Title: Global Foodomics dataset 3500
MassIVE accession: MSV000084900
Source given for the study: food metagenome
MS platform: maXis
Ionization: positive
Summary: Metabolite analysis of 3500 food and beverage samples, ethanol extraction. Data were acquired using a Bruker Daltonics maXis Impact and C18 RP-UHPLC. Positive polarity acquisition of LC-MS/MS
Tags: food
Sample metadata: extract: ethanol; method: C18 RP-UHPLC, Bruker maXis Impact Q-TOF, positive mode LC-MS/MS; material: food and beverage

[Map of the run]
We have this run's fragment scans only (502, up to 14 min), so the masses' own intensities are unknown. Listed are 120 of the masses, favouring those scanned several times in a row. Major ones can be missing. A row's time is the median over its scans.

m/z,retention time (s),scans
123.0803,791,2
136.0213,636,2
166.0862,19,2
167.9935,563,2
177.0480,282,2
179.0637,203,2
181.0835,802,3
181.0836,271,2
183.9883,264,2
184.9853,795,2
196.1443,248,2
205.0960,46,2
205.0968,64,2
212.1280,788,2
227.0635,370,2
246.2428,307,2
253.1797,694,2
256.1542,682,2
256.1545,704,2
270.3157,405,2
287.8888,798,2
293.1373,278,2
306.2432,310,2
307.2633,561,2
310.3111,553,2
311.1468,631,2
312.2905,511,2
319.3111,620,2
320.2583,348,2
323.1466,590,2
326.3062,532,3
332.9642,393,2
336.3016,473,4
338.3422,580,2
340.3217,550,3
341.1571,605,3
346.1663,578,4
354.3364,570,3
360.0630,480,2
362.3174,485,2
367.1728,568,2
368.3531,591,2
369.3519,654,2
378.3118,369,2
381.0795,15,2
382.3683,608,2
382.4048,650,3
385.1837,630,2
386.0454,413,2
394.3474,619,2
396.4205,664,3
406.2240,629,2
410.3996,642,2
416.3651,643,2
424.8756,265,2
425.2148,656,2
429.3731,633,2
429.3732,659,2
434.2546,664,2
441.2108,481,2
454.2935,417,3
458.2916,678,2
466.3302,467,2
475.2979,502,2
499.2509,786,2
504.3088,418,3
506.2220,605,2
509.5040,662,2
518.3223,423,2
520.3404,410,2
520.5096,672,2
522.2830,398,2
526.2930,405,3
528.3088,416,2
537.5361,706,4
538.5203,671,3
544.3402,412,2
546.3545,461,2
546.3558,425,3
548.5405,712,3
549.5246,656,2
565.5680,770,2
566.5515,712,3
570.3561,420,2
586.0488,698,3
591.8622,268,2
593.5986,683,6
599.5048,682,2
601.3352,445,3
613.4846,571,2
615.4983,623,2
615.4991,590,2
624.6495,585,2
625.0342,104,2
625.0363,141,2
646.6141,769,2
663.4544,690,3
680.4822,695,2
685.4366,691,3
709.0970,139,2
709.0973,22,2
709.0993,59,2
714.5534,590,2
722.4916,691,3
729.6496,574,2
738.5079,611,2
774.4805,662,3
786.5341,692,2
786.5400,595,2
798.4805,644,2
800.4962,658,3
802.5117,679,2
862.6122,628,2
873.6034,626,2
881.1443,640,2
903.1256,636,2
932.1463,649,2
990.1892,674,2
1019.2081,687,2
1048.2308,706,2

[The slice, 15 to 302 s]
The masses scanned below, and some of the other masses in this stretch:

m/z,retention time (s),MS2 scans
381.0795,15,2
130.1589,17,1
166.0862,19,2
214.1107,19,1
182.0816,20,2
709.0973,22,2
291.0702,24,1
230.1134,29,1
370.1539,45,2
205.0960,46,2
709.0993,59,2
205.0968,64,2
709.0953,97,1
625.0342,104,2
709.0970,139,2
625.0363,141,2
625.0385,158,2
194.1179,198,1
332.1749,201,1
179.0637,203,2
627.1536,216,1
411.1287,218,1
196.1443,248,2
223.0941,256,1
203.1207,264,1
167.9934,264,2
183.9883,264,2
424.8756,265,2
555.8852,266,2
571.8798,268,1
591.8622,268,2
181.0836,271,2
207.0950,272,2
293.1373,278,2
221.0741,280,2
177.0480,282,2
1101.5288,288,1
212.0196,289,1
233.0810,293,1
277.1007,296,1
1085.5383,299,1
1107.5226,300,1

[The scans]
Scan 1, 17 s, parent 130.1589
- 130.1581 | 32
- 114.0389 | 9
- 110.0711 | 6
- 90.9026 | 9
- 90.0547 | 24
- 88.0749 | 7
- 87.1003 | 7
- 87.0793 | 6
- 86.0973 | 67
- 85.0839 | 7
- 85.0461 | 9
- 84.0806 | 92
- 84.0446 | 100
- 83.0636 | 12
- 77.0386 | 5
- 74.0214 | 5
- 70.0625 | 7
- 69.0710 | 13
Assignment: Best ion formula, uncertain: C8H20N+. Much of the strong signal is not assigned to this ion.

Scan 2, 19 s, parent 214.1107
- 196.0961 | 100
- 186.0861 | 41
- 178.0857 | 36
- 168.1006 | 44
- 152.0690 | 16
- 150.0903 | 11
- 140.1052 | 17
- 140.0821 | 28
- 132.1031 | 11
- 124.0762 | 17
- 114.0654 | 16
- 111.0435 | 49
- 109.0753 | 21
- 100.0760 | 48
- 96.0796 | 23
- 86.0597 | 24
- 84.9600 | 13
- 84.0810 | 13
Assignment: By mass alone: 109.0753 C6H9N2+, 84.0810 C5H10N+.

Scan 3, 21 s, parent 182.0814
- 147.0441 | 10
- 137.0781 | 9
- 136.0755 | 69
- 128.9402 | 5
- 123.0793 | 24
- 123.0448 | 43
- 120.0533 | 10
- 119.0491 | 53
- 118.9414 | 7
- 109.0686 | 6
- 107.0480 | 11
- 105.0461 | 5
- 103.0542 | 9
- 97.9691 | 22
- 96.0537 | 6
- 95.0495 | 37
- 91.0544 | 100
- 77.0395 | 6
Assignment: C9H11NO3, [M+H]+: Tyrosine or an isomer (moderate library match). NC(Cc1ccc(O)cc1)C(=O)O Alternative with the same formula: 3-Hydroxyphenylalanine (NC(Cc1cccc(O)c1)C(=O)O). (Organic acids and derivatives / Carboxylic acids and derivatives).
Assigned peaks:
- 147.0441 C9H7O2+
- 136.0755 C8H10NO+
- 119.0491 C8H7O+
- 103.0542 C8H7+
- 95.0495 C6H7O+
- 91.0544 C7H7+
- 77.0395 C6H5+

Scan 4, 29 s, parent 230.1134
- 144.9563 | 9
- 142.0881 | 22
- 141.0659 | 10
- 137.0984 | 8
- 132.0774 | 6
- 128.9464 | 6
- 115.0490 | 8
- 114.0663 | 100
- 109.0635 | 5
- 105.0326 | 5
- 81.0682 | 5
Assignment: C9H16N3O4+; most likely C9H15N3O4 as [M+H]+. No structure assigned. A better scan would help confirm this. Estimated probability 0.87.
Assigned peaks:
- 141.0659 C6H9N2O2+
- 132.0774 C4H10N3O2+
- 114.0663 C4H8N3O+
- 105.0326 C7H5O+

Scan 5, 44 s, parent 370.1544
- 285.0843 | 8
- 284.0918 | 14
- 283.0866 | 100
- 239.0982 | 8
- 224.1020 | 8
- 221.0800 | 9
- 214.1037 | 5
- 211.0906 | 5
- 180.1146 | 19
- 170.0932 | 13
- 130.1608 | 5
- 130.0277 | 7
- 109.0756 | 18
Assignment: C15H24N5O4S+; most likely C15H23N5O4S as [M+H]+. No structure assigned. Estimated probability 0.91. Class: Carboxylic acids and derivatives.
Assigned peaks:
- 283.0866 C11H15N4O3S+
- 224.1020 C10H14N3O3+
- 221.0800 C12H13O4+
- 211.0906 C10H15N2OS+
- 180.1146 C11H16O2+•
- 170.0932 C7H12N3O2+
- 109.0756 C6H9N2+
Candidates for C15H23N5O4S [M+H]+, with the chance of each:
- Cn1cncc1CC(NC(=O)CCNC(=S)N1CCOCC1)C(=O)O (in silico) 0.21
- none of these 0.79

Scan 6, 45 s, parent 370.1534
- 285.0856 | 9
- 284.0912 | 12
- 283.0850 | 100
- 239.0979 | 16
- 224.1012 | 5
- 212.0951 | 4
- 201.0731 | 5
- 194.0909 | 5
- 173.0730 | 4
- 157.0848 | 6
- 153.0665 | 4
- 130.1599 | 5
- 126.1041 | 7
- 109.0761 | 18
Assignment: C15H24N5O4S+; most likely C15H23N5O4S as [M+H]+. No structure assigned. Estimated probability 0.91.
Assigned peaks:
- 283.0850 C11H15N4O3S+
- 239.0979 C12H17NO2S+•
- 212.0951 C7H18NO4S+
- 153.0665 C7H9N2O2+
- 130.1599 C8H20N+
- 109.0761 C6H9N2+
Candidates for C15H23N5O4S [M+H]+, with the chance of each:
- Cn1cncc1CC(NC(=O)CCNC(=S)N1CCOCC1)C(=O)O (in silico) 0.21
- none of these 0.79

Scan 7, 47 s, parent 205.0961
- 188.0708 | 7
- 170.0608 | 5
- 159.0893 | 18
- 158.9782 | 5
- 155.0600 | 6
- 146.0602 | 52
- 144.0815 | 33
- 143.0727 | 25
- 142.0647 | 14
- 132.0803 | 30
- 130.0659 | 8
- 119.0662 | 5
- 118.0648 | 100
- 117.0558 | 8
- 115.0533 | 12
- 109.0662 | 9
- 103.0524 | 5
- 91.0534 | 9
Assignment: [M+H]+ of Tryptophan (C11H12N2O2); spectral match. NC(Cc1c[nH]c2ccccc12)C(=O)O.
Assigned peaks:
- 188.0708 C11H10NO2+
- 170.0608 C11H8NO+
- 146.0602 C9H8NO+
- 144.0815 C10H10N+
- 143.0727 C10H9N+•
- 142.0647 C10H8N+
- 132.0803 C9H10N+
- 130.0659 C9H8N+ indolylmethyl (quinolinium)
- 118.0648 C8H8N+
- 115.0533 C9H7+
- 91.0534 C7H7+

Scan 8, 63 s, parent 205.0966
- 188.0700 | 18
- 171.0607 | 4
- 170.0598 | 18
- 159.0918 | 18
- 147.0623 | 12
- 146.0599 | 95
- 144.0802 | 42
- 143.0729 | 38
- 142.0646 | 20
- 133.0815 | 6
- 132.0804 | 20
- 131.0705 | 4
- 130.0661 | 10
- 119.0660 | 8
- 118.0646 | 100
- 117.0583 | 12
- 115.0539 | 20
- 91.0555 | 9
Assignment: [M+H]+, C11H12N2O2, NC(Cc1c[nH]c2ccccc12)C(=O)O, Tryptophan [level 2]. Class: Organoheterocyclic compounds > Indoles and derivatives.
Assigned peaks:
- 188.0700 C11H10NO2+
- 170.0598 C11H8NO+
- 159.0918 C10H11N2+ tryptophan immonium
- 146.0599 C9H8NO+
- 144.0802 C10H10N+
- 143.0729 C10H9N+•
- 142.0646 C10H8N+
- 132.0804 C9H10N+
- 118.0646 C8H8N+
- 115.0539 C9H7+

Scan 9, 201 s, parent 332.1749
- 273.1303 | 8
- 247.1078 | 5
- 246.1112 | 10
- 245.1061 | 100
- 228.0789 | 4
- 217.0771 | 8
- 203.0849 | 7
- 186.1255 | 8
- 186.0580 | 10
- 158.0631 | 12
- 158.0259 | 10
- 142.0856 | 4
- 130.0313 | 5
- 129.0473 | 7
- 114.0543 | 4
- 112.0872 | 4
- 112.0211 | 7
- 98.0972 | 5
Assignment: By mass alone: 98.0972 C6H12N+.

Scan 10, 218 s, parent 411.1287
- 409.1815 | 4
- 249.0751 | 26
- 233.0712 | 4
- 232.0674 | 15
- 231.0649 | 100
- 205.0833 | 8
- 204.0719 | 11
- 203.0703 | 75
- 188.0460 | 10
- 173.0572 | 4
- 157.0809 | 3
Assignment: Level 3: related to the [M+H]+ ion of Tinnevellin glucoside, COc1cc(OC2OC(CO)C(O)C(O)C2O)cc2cc(C)c(C(C)=O)c(O)c12, with +O -CH2 (+1.9793 Da). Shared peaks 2, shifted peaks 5. So [M+H]+ of C19H22O10. The link is tentative.
Assigned peaks:
- 249.0751 C13H13O5+
- 231.0649 C13H11O4+
- 203.0703 C12H11O3+
- 188.0460 C11H8O3+•

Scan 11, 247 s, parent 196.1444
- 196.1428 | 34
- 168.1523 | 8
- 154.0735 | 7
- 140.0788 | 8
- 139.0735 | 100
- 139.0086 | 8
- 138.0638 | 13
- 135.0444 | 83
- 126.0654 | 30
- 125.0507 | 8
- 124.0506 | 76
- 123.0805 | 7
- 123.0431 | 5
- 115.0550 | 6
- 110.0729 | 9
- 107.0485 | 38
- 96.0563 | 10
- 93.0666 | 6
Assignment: C10H18N3O+; most likely C10H17N3O as [M+H]+. No structure assigned. Estimated probability 0.91.
Assigned peaks:
- 196.1428 C10H18N3O+ (precursor)
- 139.0735 C6H9N3O+•
- 126.0654 C5H8N3O+
- 124.0506 C5H6N3O+
- 107.0485 C7H7O+
- 96.0563 C4H6N3+
Candidates for C10H17N3O [M+H]+, with the chance of each:
- CCCCCC=C1C(=O)NC(=N)N1C (in silico) 0.15
- 4-[[methyl(pentyl)amino]methylidene]-1H-imidazol-5-one, CCCCCN(C)C=C1N=CNC1=O 0.06
- 2-amino-4-methyl-5-(3-methylbutyl)-1H-pyrimidin-6-one, Cc1nc(N)[nH]c(=O)c1CCC(C)C 0.04
- none of these 0.75

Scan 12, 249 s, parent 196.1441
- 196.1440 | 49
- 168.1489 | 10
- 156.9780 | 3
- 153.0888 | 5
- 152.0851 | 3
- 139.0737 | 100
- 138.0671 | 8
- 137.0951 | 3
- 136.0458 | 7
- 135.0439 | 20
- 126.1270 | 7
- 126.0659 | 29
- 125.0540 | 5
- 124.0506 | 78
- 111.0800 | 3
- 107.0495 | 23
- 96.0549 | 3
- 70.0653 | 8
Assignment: C10H18N3O+; most likely C10H17N3O as [M+H]+. No structure assigned. Estimated probability 0.92.
Assigned peaks:
- 196.1440 C10H18N3O+ (precursor)
- 168.1489 C9H18N3+
- 139.0737 C6H9N3O+•
- 138.0671 C6H8N3O+
- 126.1270 C8H16N+
- 126.0659 C5H8N3O+
- 124.0506 C5H6N3O+
- 107.0495 C7H7O+
- 70.0653 C4H8N+
Candidates for C10H17N3O [M+H]+, with the chance of each:
- CCCCCC=C1C(=O)NC(=N)N1C (in silico) 0.15
- 4-[[methyl(pentyl)amino]methylidene]-1H-imidazol-5-one, CCCCCN(C)C=C1N=CNC1=O 0.06
- 2-amino-4-methyl-5-(3-methylbutyl)-1H-pyrimidin-6-one, Cc1nc(N)[nH]c(=O)c1CCC(C)C 0.04
- none of these 0.75

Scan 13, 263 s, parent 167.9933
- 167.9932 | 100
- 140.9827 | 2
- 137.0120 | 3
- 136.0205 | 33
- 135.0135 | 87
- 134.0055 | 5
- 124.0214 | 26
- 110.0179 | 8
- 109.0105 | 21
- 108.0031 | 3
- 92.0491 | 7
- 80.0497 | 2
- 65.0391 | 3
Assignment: 2-Mercaptobenzothiazole, C7H5NS2, [M+H]+, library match (level 2). SMILES S=c1[nH]c2ccccc2s1.
Assigned peaks:
- 167.9932 C7H6NS2+ (precursor)
- 140.9827 C6H5S2+
- 135.0135 C7H5NS+•
- 134.0055 C7H4NS+
- 124.0214 C6H6NS+
- 109.0105 C6H5S+
- 92.0491 C6H6N+
- 65.0391 C5H5+

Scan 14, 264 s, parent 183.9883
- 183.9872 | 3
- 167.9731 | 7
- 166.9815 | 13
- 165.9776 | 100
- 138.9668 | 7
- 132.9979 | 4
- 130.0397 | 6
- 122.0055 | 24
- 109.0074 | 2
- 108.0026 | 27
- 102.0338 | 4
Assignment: [M+H]+ of C7H5NOS2; best candidate, uncertain: 2-hydroxysulfanyl-1,3-benzothiazole, OSc1nc2ccccc2s1. Estimated probability 0.60.
Assigned peaks:
- 183.9872 C7H6NOS2+ (precursor)
- 165.9776 C7H4NS2+
- 122.0055 C6H4NS+
- 108.0026 C6H4S+•
Candidates for C7H5NOS2 [M+H]+, with the chance of each:
- 2-hydroxysulfanyl-1,3-benzothiazole, OSc1nc2ccccc2s1 0.60
- none of these 0.40

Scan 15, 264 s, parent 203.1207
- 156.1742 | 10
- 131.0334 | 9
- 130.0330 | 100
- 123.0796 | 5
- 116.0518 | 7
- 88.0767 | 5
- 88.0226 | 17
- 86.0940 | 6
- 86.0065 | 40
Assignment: Likely N,N-diethylmorpholine-4-carbothioamide, CCN(CC)C(=S)N1CCOCC1 (C9H18N2OS, [M+H]+). Estimated probability 0.78. Class: Oxazinanes.
Assigned peaks:
- 130.0330 C5H8NOS+
- 86.0065 C3H4NS+
Candidates for C9H18N2OS [M+H]+, with the chance of each:
- N,N-diethylmorpholine-4-carbothioamide, CCN(CC)C(=S)N1CCOCC1 0.78
- none of these 0.22

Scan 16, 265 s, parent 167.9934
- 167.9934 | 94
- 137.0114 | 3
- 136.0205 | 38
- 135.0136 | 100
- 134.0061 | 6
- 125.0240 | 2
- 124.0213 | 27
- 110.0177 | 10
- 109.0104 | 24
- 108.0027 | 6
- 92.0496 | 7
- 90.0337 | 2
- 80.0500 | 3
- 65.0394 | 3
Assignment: Putatively 2-Mercaptobenzothiazole (C7H5NS2, [M+H]+): S=c1[nH]c2ccccc2s1. Class: Benzothiazoles.
Assigned peaks:
- 167.9934 C7H6NS2+ (precursor)
- 135.0136 C7H5NS+•
- 134.0061 C7H4NS+
- 124.0213 C6H6NS+
- 110.0177 C6H6S+•
- 109.0104 C6H5S+
- 92.0496 C6H6N+
- 90.0337 C6H4N+
- 65.0394 C5H5+

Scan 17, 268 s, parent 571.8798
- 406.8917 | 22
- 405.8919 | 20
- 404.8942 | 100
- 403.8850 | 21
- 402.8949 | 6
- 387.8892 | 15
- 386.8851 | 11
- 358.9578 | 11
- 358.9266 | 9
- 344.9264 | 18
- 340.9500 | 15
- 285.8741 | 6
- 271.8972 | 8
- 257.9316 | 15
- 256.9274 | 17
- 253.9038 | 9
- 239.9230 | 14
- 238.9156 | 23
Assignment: Likely inorganic or metal-containing ion. Estimated probability 0.65.

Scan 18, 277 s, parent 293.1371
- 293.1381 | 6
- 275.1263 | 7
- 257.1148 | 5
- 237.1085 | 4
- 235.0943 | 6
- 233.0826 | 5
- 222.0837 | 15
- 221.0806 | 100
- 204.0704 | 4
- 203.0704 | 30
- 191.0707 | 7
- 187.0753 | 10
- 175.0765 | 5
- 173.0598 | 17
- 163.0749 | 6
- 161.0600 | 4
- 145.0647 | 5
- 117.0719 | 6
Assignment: The ion is C16H21O5+. Estimated probability 1.00. Class: Benzopyrans.
Assigned peaks:
- 293.1381 C16H21O5+ (precursor)
- 275.1263 C16H19O4+
- 221.0806 C12H13O4+
- 203.0704 C12H11O3+
- 191.0707 C11H11O3+
- 187.0753 C12H11O2+
- 173.0598 C11H9O2+
- 163.0749 C10H11O2+
- 161.0600 C10H9O2+
- 145.0647 C10H9O+
Candidates for C16H20O5 [M+H]+, with the chance of each:
- Coriandrone B, COc1cc2c(c3c1CC(O)C(C)(C)O3)C(=O)OC(C)C2 0.15
- C=C(C)C(O)Cc1c(OC)cc2c(c1O)C(=O)OC(C)C2 0.07
- COc1cc2c(c(O)c1CC1OC1(C)C)C(=O)OC(C)C2 (in silico) 0.05
- Coriandrone A, COc1cc2c(c3c1CC(C(C)(C)O)O3)C(=O)OC(C)C2 0.05
- none of these 0.68

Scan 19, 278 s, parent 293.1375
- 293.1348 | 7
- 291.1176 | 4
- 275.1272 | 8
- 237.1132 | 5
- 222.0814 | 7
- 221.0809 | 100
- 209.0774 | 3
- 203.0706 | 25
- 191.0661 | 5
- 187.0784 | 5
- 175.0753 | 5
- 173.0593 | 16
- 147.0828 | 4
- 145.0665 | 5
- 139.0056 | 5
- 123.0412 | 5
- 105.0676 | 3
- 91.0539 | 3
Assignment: The ion is C16H21O5+. Estimated probability 1.00.
Assigned peaks:
- 293.1348 C16H21O5+ (precursor)
- 275.1272 C16H19O4+
- 237.1132 C13H17O4+
- 221.0809 C12H13O4+
- 203.0706 C12H11O3+
- 175.0753 C11H11O2+
- 173.0593 C11H9O2+
Candidates for C16H20O5 [M+H]+, with the chance of each:
- Coriandrone B, COc1cc2c(c3c1CC(O)C(C)(C)O3)C(=O)OC(C)C2 0.15
- C=C(C)C(O)Cc1c(OC)cc2c(c1O)C(=O)OC(C)C2 0.07
- COc1cc2c(c(O)c1CC1OC1(C)C)C(=O)OC(C)C2 (in silico) 0.05
- Coriandrone A, COc1cc2c(c3c1CC(C(C)(C)O)O3)C(=O)OC(C)C2 0.05
- none of these 0.68

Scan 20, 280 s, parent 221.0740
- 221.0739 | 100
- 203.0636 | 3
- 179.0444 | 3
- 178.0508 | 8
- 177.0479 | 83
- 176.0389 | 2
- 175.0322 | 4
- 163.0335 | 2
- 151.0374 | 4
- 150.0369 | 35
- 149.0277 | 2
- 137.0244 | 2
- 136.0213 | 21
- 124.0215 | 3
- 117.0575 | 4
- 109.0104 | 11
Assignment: 2-(4-Morpholinyl)benzothiazole, C11H12N2OS, [M+H]+, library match (level 2). SMILES c1ccc2sc(N3CCOCC3)nc2c1.
Assigned peaks:
- 221.0739 C11H13N2OS+ (precursor)
- 203.0636 C11H11N2S+
- 177.0479 C9H9N2S+
- 175.0322 C9H7N2S+
- 150.0369 C8H8NS+
- 136.0213 C7H6NS+
- 124.0215 C6H6NS+

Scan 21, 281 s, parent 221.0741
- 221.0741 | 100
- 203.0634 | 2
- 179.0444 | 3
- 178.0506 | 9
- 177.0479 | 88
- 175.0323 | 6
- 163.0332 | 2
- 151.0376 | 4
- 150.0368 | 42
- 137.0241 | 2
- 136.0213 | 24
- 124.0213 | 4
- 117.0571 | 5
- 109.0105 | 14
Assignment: Putatively 2-(4-Morpholinyl)benzothiazole (C11H12N2OS, [M+H]+): c1ccc2sc(N3CCOCC3)nc2c1. Belongs to Organoheterocyclic compounds > Benzothiazoles.
Assigned peaks:
- 221.0741 C11H13N2OS+ (precursor)
- 203.0634 C11H11N2S+
- 177.0479 C9H9N2S+
- 175.0323 C9H7N2S+
- 163.0332 C8H7N2S+
- 150.0368 C8H8NS+
- 136.0213 C7H6NS+
- 124.0213 C6H6NS+

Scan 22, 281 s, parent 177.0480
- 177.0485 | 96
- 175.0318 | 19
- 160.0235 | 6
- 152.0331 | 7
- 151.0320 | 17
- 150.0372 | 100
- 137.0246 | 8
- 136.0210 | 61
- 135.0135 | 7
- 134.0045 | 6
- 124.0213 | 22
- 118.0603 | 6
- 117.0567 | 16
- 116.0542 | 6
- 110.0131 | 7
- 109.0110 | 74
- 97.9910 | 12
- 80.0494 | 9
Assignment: The ion is C9H9N2S+. Estimated probability 0.93. Class: Benzothiazoles. May be an in-source fragment.
Assigned peaks:
- 177.0485 C9H9N2S+ (precursor)
- 151.0320 C7H7N2S+
- 150.0372 C8H8NS+
- 136.0210 C7H6NS+
- 124.0213 C6H6NS+
- 117.0567 C8H7N+•
- 109.0110 C6H5S+
- 80.0494 C5H6N+

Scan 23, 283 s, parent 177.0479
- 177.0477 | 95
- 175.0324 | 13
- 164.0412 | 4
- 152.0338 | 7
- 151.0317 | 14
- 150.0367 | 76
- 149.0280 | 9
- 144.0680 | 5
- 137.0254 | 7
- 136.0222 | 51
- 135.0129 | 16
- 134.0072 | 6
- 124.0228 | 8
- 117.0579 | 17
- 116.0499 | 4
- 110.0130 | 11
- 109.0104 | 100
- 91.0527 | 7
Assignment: The ion is C9H9N2S+. Estimated probability 0.93. Class: Benzothiazoles. May be an in-source fragment.
Assigned peaks:
- 177.0477 C9H9N2S+ (precursor)
- 151.0317 C7H7N2S+
- 150.0367 C8H8NS+
- 136.0222 C7H6NS+
- 135.0129 C7H5NS+•
- 117.0579 C8H7N+•
- 109.0104 C6H5S+

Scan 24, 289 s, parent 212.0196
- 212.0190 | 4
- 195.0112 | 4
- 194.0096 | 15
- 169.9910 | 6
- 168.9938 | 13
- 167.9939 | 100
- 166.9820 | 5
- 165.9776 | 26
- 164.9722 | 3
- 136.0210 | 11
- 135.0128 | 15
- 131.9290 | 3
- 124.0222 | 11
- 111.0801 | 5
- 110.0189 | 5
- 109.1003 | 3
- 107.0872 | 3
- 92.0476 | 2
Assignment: Likely 2-(1,3-benzothiazol-2-ylsulfanyl)ethanol, OCCSc1nc2ccccc2s1 (C9H9NOS2, [M+H]+). Estimated probability 0.72. Class: Benzothiazoles.
Assigned peaks:
- 212.0190 C9H10NOS2+ (precursor)
- 194.0096 C9H8NS2+
- 167.9939 C7H6NS2+
- 165.9776 C7H4NS2+
- 136.0210 C7H6NS+
- 135.0128 C7H5NS+•
- 124.0222 C6H6NS+
Candidates for C9H9NOS2 [M+H]+, with the chance of each:
- 2-(1,3-benzothiazol-2-ylsulfanyl)ethanol, OCCSc1nc2ccccc2s1 0.72
- 1-(1,3-benzothiazol-2-ylsulfanyl)ethanol, CC(O)Sc1nc2ccccc2s1 0.03
- 2-(2,1-benzothiazol-3-ylsulfanyl)ethanol, OCCSc1snc2ccccc12 0.03
- none of these 0.22

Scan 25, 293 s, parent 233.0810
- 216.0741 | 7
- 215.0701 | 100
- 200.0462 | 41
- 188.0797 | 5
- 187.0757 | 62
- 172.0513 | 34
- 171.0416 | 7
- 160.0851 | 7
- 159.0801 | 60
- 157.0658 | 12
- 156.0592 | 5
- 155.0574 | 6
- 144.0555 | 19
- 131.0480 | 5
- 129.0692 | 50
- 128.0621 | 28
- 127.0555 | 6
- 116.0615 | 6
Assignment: The ion is C13H13O4+. Estimated probability 1.00.
Assigned peaks:
- 215.0701 C13H11O3+
- 200.0462 C12H8O3+•
- 187.0757 C12H11O2+
- 172.0513 C11H8O2+•
- 159.0801 C11H11O+
- 129.0692 C10H9+
- 128.0621 C10H8+•

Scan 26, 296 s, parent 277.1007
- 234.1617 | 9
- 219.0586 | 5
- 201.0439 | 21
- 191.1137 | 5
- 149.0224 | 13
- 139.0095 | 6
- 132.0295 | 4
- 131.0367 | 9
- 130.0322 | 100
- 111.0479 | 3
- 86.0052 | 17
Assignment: Ranked ion formulas (unconfirmed): C14H17N2O2S+, score 0.51. The first would be C14H16N2O2S as [M+H]+. If C14H17N2O2S+: assigned product ions: 219.0586 C11H11N2OS+, 130.0322 C5H8NOS+, 86.0052 C3H4NS+.

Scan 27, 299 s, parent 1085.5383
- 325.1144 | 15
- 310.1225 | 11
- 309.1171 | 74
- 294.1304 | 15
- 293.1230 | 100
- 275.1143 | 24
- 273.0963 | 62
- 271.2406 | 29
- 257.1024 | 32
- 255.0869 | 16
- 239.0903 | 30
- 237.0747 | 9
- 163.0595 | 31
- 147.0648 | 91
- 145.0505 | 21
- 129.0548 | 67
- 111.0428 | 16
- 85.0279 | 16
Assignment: [M+H]+ of Capsianoside ii (C50H84O25); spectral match. C=CC(C)(CCC=C(C)CCC=C(C)CCC=C(C)COC1OC(C)C(O)C(OC2OC(COC3OC(C)C(O)C(O)C3O)C(O)C(O)C2O)C1O)OC1OC(CO)C(O)C(O)C1OC1OC(CO)C(O)C(O)C1O No standard was run, so an isomer is possible. Compound class: Lipids and lipid-like molecules / Prenol lipids.
Assigned peaks:
- 325.1144 C12H21O10+
- 309.1171 C12H21O9+
- 293.1230 C12H21O8+
- 273.0963 C12H17O7+
- 271.2406 C20H31+
- 257.1024 C12H17O6+
- 255.0869 C12H15O6+
- 239.0903 C12H15O5+
- 237.0747 C12H13O5+
- 163.0595 C6H11O5+
- 147.0648 C6H11O4+
- 145.0505 C6H9O4+
- 129.0548 C6H9O3+
- 85.0279 C4H5O2+

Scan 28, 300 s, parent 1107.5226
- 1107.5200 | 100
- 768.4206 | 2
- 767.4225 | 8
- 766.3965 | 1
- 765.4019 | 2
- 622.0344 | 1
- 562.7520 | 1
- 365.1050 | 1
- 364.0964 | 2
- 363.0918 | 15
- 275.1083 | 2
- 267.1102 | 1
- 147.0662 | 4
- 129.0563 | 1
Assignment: Elutes with scan 27, and together they fit one molecule, C50H84O25, as [M+H]+ there and [M+Na]+ here. Tentatively Capsianoside ii, C=CC(C)(CCC=C(C)CCC=C(C)CCC=C(C)COC1OC(C)C(O)C(OC2OC(COC3OC(C)C(O)C(O)C3O)C(O)C(O)C2O)C1O)OC1OC(CO)C(O)C(O)C1OC1OC(CO)C(O)C(O)C1O or a related isomer (C50H84O25, [M+Na]+). Estimated probability 0.60.
Assigned peaks:
- 1107.5200 C50H84NaO25+ (precursor)
- 365.1050 C12H22NaO11+
- 363.0918 C14H19O11+

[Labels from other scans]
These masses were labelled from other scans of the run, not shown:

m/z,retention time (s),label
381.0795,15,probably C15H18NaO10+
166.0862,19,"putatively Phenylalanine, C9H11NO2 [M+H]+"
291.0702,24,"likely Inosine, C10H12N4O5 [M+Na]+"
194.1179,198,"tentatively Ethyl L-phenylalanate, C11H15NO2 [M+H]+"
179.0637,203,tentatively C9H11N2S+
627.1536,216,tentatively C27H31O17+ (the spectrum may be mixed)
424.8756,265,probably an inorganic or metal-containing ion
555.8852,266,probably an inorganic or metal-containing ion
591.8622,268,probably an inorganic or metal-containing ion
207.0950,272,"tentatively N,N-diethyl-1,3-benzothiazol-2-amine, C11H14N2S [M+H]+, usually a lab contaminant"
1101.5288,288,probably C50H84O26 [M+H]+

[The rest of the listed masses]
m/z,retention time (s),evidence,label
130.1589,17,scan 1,tentatively C8H20N+ (the spectrum may be mixed)
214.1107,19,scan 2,unknown
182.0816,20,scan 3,"tentatively Tyrosine or an isomer, C9H11NO3 [M+H]+"
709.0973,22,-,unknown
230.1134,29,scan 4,probably C9H15N3O4 [M+H]+
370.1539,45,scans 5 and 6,probably C15H23N5O4S [M+H]+
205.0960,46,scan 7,"putatively Tryptophan, C11H12N2O2 [M+H]+"
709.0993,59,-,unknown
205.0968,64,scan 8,"putatively Tryptophan, C11H12N2O2 [M+H]+"
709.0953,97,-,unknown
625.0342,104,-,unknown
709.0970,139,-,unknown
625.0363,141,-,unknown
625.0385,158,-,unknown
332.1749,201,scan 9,unknown
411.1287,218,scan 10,probably C19H22O10 [M+H]+
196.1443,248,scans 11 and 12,probably C10H17N3O [M+H]+
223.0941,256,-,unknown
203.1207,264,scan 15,"likely N,N-diethylmorpholine-4-carbothioamide, C9H18N2OS [M+H]+, usually a lab contaminant"
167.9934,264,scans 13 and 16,"putatively 2-Mercaptobenzothiazole, C7H5NS2 [M+H]+, usually a lab contaminant"
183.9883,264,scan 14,"tentatively 2-hydroxysulfanyl-1,3-benzothiazole, C7H5NOS2 [M+H]+, usually a lab contaminant"
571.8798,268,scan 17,probably an inorganic or metal-containing ion
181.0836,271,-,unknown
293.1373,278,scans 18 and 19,C16H21O5+
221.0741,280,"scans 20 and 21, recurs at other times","putatively 2-(4-Morpholinyl)benzothiazole, C11H12N2OS [M+H]+, usually a lab contaminant (perhaps background, or a peak's tail)"
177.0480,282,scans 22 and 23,C9H9N2S+
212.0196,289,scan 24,"likely 2-(1,3-benzothiazol-2-ylsulfanyl)ethanol, C9H9NOS2 [M+H]+, usually a lab contaminant"
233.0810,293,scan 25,C13H13O4+
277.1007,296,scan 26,unknown
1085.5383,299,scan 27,"putatively Capsianoside ii or an isomer, C50H84O25 [M+H]+"
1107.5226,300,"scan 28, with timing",probably [M+Na]+ of the molecule that gives 1085.5383 (putatively Capsianoside ii or an isomer)

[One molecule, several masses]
- At 299 s, 2 masses probably come from one molecule, putatively Capsianoside ii or an isomer (C50H84O25): 1085.5383 [M+H]+ and 1107.5226 [M+Na]+.